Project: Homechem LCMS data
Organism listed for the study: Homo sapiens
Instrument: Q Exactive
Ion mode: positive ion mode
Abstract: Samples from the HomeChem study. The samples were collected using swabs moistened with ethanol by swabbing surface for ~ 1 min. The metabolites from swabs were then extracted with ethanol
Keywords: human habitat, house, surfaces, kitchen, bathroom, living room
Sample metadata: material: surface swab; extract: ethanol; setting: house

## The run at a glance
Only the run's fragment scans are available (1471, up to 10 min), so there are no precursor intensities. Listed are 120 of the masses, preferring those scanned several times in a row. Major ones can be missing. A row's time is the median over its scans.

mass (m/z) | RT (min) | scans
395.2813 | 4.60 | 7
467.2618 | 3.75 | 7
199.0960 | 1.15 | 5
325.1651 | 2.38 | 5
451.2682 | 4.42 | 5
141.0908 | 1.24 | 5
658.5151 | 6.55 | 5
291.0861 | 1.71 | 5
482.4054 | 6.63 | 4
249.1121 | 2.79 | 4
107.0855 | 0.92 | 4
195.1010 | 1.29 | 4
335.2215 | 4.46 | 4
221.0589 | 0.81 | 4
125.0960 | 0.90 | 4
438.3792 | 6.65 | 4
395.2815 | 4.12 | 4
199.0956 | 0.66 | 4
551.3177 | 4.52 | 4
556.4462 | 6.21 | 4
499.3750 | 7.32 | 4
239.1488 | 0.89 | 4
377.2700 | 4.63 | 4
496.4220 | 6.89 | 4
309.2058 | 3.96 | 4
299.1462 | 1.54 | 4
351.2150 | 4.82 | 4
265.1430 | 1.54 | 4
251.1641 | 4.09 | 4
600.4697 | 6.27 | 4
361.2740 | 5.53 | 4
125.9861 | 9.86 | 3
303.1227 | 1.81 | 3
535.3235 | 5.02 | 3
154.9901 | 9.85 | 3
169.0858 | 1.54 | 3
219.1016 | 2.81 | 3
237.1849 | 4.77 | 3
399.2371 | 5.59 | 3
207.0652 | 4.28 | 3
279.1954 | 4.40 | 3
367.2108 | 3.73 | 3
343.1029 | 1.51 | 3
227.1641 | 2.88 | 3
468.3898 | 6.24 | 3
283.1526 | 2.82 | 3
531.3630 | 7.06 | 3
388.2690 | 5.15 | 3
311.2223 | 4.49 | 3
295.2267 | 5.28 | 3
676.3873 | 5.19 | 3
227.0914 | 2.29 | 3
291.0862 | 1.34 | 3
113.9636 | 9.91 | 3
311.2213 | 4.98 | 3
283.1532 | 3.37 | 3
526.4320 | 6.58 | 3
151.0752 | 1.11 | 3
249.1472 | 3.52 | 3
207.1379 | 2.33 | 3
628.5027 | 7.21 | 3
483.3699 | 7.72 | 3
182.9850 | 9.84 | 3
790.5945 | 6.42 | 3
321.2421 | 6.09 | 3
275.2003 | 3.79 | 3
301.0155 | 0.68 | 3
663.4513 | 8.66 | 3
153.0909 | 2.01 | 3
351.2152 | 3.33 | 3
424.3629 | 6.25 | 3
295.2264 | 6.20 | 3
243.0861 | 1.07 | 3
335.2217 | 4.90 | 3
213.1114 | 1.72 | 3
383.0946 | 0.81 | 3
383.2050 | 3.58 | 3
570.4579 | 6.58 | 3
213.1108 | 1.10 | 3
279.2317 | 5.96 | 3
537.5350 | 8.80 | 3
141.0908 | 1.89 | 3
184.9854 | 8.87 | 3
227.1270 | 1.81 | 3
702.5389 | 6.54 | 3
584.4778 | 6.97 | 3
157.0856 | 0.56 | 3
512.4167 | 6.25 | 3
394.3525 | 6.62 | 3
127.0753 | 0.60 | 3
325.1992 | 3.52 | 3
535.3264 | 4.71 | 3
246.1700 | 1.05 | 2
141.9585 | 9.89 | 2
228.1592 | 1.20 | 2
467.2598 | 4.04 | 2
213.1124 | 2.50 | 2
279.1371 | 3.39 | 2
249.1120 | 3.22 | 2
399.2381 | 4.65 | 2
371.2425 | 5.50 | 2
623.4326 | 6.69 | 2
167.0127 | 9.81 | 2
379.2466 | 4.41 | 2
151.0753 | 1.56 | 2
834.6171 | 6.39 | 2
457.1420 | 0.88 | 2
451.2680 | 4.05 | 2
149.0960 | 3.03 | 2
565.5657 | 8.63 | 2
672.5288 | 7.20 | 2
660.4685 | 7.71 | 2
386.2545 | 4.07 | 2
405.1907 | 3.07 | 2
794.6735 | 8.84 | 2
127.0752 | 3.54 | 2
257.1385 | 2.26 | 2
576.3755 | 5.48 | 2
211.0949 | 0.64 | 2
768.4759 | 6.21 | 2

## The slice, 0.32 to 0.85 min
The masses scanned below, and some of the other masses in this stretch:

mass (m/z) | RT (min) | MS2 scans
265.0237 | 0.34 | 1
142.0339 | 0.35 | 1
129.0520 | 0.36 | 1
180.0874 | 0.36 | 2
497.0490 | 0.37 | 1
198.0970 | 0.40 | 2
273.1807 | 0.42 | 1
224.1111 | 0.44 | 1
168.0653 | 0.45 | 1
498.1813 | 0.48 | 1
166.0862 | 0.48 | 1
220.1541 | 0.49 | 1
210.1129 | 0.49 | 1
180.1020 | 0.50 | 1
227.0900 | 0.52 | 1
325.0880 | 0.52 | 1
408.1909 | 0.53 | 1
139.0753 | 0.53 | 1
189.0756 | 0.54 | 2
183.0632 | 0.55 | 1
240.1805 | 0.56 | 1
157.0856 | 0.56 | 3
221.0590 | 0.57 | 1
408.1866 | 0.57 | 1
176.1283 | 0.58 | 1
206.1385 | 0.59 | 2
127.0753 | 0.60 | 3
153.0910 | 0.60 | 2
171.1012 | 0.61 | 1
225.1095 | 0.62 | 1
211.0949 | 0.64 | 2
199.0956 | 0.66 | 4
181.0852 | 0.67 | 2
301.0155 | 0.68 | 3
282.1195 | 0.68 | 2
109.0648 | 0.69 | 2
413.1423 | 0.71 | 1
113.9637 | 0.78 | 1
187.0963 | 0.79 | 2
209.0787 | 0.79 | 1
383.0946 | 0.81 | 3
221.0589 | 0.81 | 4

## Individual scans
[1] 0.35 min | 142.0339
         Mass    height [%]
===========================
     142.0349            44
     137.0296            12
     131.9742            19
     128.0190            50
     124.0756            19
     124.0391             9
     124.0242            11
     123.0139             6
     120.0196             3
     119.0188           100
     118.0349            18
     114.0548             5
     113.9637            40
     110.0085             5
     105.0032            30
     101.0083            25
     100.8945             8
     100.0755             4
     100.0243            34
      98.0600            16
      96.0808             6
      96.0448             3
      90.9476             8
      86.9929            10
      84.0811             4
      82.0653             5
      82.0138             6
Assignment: Probably not a sample metabolite as such: magnesium adduct ion, MgC4H8NO3+. Confidence 0.65.

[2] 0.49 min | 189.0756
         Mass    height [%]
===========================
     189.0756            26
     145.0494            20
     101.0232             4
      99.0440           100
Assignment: Ion formula probably C8H13O5+. Confidence 0.76.
Peaks:
- 99.0440 = C5H7O2+ loss of C3H6O3
- 145.0494 = C6H9O4+ loss of C2H4O
- 189.0756 = C8H13O5+ (precursor)

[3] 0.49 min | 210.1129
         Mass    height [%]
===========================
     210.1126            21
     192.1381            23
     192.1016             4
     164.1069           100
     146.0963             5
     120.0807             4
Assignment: [M+H]+ of C11H15NO3; best candidate, uncertain: 2-(2-hydroxyethylamino)-3-phenylpropanoic acid, O=C(O)C(Cc1ccccc1)NCCO. Confidence 0.68. Class: Carboxylic acids and derivatives.
Peaks:
- 146.0963 = C10H12N+ loss of CH2O2 + H2O
- 164.1069 = C10H14NO+ loss of CH2O2
- 210.1126 = C11H16NO3+ (precursor)
Possible structures for C11H15NO3 [M+H]+ (probability):
- 2-(2-hydroxyethylamino)-3-phenylpropanoic acid, O=C(O)C(Cc1ccccc1)NCCO (0.68)
- none of these (0.32)

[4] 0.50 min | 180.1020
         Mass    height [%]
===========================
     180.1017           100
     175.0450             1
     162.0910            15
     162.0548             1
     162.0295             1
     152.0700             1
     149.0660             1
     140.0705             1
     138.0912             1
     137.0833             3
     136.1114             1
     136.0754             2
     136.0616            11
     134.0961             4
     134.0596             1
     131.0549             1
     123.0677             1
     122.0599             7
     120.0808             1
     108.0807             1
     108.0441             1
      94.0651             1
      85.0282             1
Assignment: Likely formula C10H13NO2 ([M+H]+, ion C10H14NO2+). Confidence 0.76.
Peaks:
- 94.0651 = C6H8N+ loss of C4H6O2
- 108.0441 = C6H6NO+ loss of C4H8O
- 122.0599 = C7H8NO+ loss of C3H6O
- 134.0961 = C9H12N+ loss of CH2O2
- 136.0754 = C8H10NO+ loss of C2H4O
- 136.1114 = C9H14N+ loss of CO2
- 137.0833 = C8H11NO+•
- 140.0705 = C7H10NO2+ loss of C3H4
- 152.0700 = C8H10NO2+ loss of C2H4
- 162.0910 = C10H12NO+ loss of H2O
- 180.1017 = C10H14NO2+ (precursor)
Possible structures for C10H13NO2 [M+H]+ (probability):
- Maltoxazine, O=C1CCC2=C1N1CCCC1OC2 (0.06)
- CC(O)=C1CC(=O)C2=C1CCCN2 (0.04)
- none of these (0.90)

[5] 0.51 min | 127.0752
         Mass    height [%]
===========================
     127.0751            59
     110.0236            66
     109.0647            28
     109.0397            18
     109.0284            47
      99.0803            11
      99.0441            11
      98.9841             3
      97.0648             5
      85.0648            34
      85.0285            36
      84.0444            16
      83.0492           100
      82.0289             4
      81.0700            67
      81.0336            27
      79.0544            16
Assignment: Likely formula C7H10O2 ([M+H]+, ion C7H11O2+). Confidence 0.80.
Peaks:
- 79.0544 = C6H7+ loss of CH4O2
- 81.0336 = C5H5O+ loss of C2H6O
- 81.0700 = C6H9+ loss of CH2O2
- 83.0492 = C5H7O+ loss of C2H4O
- 85.0285 = C4H5O2+ loss of C3H6
- 85.0648 = C5H9O+ loss of C2H2O
- 97.0648 = C6H9O+ loss of CH2O
- 99.0441 = C5H7O2+ loss of C2H4
- 99.0803 = C6H11O+ loss of CO
- 109.0647 = C7H9O+ loss of H2O
- 127.0751 = C7H11O2+ (precursor)
Possible structures for C7H10O2 [M+H]+ (probability):
- 2-(Ethoxymethyl)furan, CCOCc1ccco1 (0.44)
- 5-methylhex-4-ene-2,3-dione, CC(=O)C(=O)C=C(C)C (0.11)
- 5-methyl-3-oxohex-4-enal, CC(C)=CC(=O)CC=O (0.03)
- none of these (0.42)

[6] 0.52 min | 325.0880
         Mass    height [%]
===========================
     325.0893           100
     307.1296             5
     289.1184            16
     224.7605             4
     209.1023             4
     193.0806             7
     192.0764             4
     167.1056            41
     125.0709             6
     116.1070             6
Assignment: Ion formula probably C10H10N10NaO2+. Another ion of the same compound would help confirm this.

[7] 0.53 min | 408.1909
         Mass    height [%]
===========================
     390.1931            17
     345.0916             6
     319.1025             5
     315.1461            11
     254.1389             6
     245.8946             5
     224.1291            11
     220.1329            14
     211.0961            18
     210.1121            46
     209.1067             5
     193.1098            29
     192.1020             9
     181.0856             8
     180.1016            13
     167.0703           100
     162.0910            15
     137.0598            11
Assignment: Low-mass fragments fit 167.0703 C9H11O3+, 137.0598 C8H9O2+. Tentative formulas, best first: C23H26N3O4+ 0.19.

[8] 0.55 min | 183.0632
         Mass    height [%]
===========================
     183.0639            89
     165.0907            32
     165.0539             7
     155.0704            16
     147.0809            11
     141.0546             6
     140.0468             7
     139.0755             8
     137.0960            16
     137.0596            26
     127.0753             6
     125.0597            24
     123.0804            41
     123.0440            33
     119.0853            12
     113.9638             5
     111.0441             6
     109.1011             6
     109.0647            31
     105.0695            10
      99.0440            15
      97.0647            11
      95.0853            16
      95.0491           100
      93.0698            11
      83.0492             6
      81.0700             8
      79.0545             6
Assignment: Low-mass fragments fit 141.0546 C7H9O3+, 127.0753 C7H11O2+, 125.0597 C7H9O2+, 123.0804 C8H11O+, 123.0440 C7H7O2+, 111.0441 C6H7O2+, 109.0647 C7H9O+, 105.0695 C8H9+, 99.0440 C5H7O2+, 97.0647 C6H9O+, 95.0853 C7H11+, 95.0491 C6H7O+, 93.0698 C7H9+, 83.0492 C5H7O+, 81.0700 C6H9+.

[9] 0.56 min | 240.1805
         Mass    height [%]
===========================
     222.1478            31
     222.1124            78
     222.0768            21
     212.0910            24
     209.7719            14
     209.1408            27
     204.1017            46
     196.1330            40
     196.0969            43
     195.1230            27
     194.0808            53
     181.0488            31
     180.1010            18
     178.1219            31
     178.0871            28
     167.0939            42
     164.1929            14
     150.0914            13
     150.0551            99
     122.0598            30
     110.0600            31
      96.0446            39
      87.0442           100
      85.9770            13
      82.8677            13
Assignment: Composition C10H26NO5+; not identified further. A better scan would help confirm this.

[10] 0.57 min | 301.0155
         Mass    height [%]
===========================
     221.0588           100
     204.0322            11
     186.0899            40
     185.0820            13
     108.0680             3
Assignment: Precursor loses SO3 to 221.0588. Tentative formulas, best first: C10H10ClN4O3S+ 0.39.

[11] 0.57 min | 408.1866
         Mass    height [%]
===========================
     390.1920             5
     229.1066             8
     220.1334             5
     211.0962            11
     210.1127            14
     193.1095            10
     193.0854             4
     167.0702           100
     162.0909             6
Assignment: Ion formula probably C17H30NO10+. Confidence 0.62.
Peaks:
- 162.0909 = C10H12NO+
- 167.0702 = C9H11O3+
- 193.0854 = C11H13O3+
- 193.1095 = C11H15NO2+•
- 210.1127 = C11H16NO3+
- 211.0962 = C11H15O4+
- 220.1334 = C13H18NO2+
- 229.1066 = C11H17O5+
Possible structures for C17H26O10 [M+NH4]+ (probability):
- COc1cc(CC(O)CO)cc(OC)c1OC1OC(CO)C(O)C(O)C1O (0.21)
- none of these (0.79)

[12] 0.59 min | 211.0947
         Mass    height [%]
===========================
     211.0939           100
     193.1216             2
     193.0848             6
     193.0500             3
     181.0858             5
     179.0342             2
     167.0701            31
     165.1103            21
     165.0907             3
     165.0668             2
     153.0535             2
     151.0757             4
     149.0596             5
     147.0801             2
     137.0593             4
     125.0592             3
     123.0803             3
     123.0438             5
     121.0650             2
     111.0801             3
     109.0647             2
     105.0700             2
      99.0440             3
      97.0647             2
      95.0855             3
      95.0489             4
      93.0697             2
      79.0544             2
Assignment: Ion formula probably C9H16NaO4+. A better scan would help confirm this.

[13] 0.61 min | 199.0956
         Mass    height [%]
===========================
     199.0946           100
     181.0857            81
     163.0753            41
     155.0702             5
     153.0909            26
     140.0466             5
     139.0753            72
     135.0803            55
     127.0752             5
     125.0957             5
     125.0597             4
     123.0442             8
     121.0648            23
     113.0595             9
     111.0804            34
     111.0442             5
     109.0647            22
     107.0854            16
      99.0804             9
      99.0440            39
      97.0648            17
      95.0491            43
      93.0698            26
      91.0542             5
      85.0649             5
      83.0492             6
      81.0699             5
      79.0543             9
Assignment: Precursor loses H2O to 181.0857, 2 H2O to 163.0753, C2H4O2 to 139.0753, CH2O2 + H2O to 135.0803. Low-mass fragments fit 155.0702 C8H11O3+, 135.0803 C9H11O+, 127.0752 C7H11O2+, 123.0442 C7H7O2+, 121.0648 C8H9O+, 113.0595 C6H9O2+, 111.0804 C7H11O+, 111.0442 C6H7O2+, 109.0647 C7H9O+, 107.0854 C8H11+, 99.0804 C6H11O+, 99.0440 C5H7O2+, 97.0648 C6H9O+, 95.0491 C6H7O+, 93.0698 C7H9+, 91.0542 C7H7+, 85.0649 C5H9O+, 83.0492 C5H7O+, 81.0699 C6H9+, 79.0543 C6H7+.

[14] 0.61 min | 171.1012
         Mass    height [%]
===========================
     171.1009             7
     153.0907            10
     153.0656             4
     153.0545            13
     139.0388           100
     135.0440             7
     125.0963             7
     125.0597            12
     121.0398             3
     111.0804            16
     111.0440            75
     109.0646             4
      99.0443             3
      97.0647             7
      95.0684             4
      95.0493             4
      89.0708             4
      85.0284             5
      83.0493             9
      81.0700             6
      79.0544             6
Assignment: Likely formula C9H14O3 ([M+H]+, ion C9H15O3+).

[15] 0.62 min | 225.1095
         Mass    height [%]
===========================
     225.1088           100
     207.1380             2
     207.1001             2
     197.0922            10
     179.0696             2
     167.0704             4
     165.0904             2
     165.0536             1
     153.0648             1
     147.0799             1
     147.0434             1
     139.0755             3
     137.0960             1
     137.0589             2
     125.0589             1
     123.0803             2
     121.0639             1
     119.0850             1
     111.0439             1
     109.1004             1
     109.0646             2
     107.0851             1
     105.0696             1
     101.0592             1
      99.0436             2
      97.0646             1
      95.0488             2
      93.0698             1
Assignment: Likely formula C10H18O4 ([M+Na]+, ion C10H18NaO4+). A better scan would help confirm this. Confidence 0.72.
Peaks:
- 93.0698 = C7H9+
- 95.0488 = C6H7O+
- 97.0646 = C6H9O+
- 99.0436 = C5H7O2+
- 101.0592 = C5H9O2+
- 105.0696 = C8H9+
- 107.0851 = C8H11+
- 109.0646 = C7H9O+
- 109.1004 = C8H13+
- 111.0439 = C6H7O2+
- 119.0850 = C9H11+
- 121.0639 = C8H9O+
- 123.0803 = C8H11O+
- 125.0589 = C7H9O2+
- 137.0589 = C8H9O2+
- 137.0960 = C9H13O+
- 139.0755 = C8H11O2+
- 147.0799 = C10H11O+
- 165.0904 = C10H13O2+
- 225.1088 = C10H18NaO4+ (precursor)

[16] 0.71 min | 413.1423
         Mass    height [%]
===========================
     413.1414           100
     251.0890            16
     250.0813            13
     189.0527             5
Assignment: [M+Na]+ of C17H26O10; a weak lead is COc1cc(CC(O)CO)cc(OC)c1OC1OC(CO)C(O)C(O)C1O or something close to it. Confidence 0.63.
Peaks:
- 189.0527 = C9H10NaO3+
- 250.0813 = C11H15NaO5+•
- 251.0890 = C11H16NaO5+
- 413.1414 = C17H26NaO10+ (precursor)

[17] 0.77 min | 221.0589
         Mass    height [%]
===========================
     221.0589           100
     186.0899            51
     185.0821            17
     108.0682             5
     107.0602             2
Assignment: Likely formula C10H9ClN4 ([M+H]+, ion C10H10ClN4+). A better scan would help confirm this. Confidence 0.84.
Peaks:
- 185.0821 = C10H9N4+ loss of HCl
- 186.0899 = C10H10N4+•
- 221.0589 = C10H10ClN4+ (precursor)

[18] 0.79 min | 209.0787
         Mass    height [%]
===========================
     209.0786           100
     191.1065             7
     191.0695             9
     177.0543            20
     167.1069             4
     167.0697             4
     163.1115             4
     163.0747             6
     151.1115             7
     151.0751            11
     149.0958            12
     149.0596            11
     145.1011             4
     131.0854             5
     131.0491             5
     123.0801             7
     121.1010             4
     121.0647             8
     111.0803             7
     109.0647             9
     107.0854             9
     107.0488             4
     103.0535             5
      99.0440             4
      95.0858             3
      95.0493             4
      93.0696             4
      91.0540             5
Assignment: Likely formula C9H14O4 ([M+Na]+, ion C9H14NaO4+). Another ion of the same compound would help confirm this. Confidence 0.75.
Peaks:
- 91.0540 = C7H7+
- 93.0696 = C7H9+
- 95.0493 = C6H7O+
- 95.0858 = C7H11+
- 99.0440 = C5H7O2+
- 103.0535 = C8H7+
- 107.0488 = C7H7O+
- 107.0854 = C8H11+
- 109.0647 = C7H9O+
- 111.0803 = C7H11O+ loss of C2H3NaO3
- 121.0647 = C8H9O+
- 123.0801 = C8H11O+ loss of CH3NaO3
- 131.0491 = C9H7O+
- 149.0596 = C9H9O2+
- 151.0751 = C9H11O2+
- 167.0697 = C9H11O3+
- 209.0786 = C9H14NaO4+ (precursor)

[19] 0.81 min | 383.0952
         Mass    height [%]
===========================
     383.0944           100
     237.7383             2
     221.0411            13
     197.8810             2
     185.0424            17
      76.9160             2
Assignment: Likely formula C15H20O10 ([M+Na]+, ion C15H20NaO10+). Confidence 0.75.
Peaks:
- 185.0424 = C6H10NaO5+
- 221.0411 = C9H10NaO5+
- 383.0944 = C15H20NaO10+ (precursor)
Possible structures for C15H20O10 [M+Na]+ (probability):
- Benzoic acid + 1O, 2MeO, O-Hex, COc1cc(C(=O)OC2OC(CO)C(O)C(O)C2O)cc(OC)c1O (0.08)
- COc1cc(C(=O)OC2OC(CO)C(O)C(O)C2O)cc(O)c1OC (0.08)
- Glucosyringic acid, COc1cc(C(=O)O)cc(OC)c1OC1OC(CO)C(O)C(O)C1O (0.07)
- COc1cc(C(=O)O)c(OC)cc1OC1OC(CO)C(O)C(O)C1O (in silico) (0.03)
- none of these (0.74)

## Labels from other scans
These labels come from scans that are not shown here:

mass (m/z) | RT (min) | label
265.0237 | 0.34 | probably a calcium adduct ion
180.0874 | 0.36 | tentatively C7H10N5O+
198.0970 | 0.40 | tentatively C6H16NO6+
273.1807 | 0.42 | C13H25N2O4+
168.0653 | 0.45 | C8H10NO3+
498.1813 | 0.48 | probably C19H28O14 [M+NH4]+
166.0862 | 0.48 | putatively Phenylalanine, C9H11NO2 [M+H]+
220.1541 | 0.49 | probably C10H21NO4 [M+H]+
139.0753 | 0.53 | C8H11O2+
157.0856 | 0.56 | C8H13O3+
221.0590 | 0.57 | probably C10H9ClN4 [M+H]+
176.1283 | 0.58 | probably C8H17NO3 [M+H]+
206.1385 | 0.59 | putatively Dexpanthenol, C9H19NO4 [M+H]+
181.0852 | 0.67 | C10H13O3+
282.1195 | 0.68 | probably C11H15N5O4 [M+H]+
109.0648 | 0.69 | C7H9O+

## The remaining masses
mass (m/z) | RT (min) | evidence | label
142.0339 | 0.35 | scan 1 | probably a magnesium adduct ion
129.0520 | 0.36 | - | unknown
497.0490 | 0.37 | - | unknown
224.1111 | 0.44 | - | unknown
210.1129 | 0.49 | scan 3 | tentatively 2-(2-hydroxyethylamino)-3-phenylpropanoic acid, C11H15NO3 [M+H]+
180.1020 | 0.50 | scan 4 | probably C10H13NO2 [M+H]+
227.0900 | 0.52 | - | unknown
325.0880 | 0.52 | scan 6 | tentatively C10H10N10NaO2+
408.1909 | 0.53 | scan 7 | unknown
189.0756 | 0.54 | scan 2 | tentatively C8H13O5+
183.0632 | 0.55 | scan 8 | unknown
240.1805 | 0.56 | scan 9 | probably C10H26NO5+
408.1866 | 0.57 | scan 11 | tentatively C17H30NO10+
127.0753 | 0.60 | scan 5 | probably C7H10O2 [M+H]+
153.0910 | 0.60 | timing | probably [M+H-H2O]+ of the molecule that gives 171.1012 (C9H14O3)
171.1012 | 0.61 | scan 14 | probably C9H14O3 [M+H]+
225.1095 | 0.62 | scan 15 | probably C10H18O4 [M+Na]+
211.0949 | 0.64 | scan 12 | tentatively C9H16NaO4+
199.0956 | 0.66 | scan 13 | unknown
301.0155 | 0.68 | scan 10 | unknown
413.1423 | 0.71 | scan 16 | tentatively COc1cc(CC(O)CO)cc(OC)c1OC1OC(CO)C(O)C(O)C1O or an isomer, C17H26O10 [M+Na]+
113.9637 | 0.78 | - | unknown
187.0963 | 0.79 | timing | probably [M+H]+ of the molecule that gives 209.0787 (C9H14O4)
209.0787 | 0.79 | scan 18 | probably C9H14O4 [M+Na]+
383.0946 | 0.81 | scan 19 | probably C15H20O10 [M+Na]+
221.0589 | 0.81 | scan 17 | probably C10H9ClN4 [M+H]+

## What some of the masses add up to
- At 0.61 min, 2 masses probably come from one molecule, C9H14O3: 171.1012 [M+H]+ and 153.0910 [M+H-H2O]+.
- At 0.79 min, 2 masses probably come from one molecule, C9H14O4: 209.0787 [M+Na]+ and 187.0963 [M+H]+.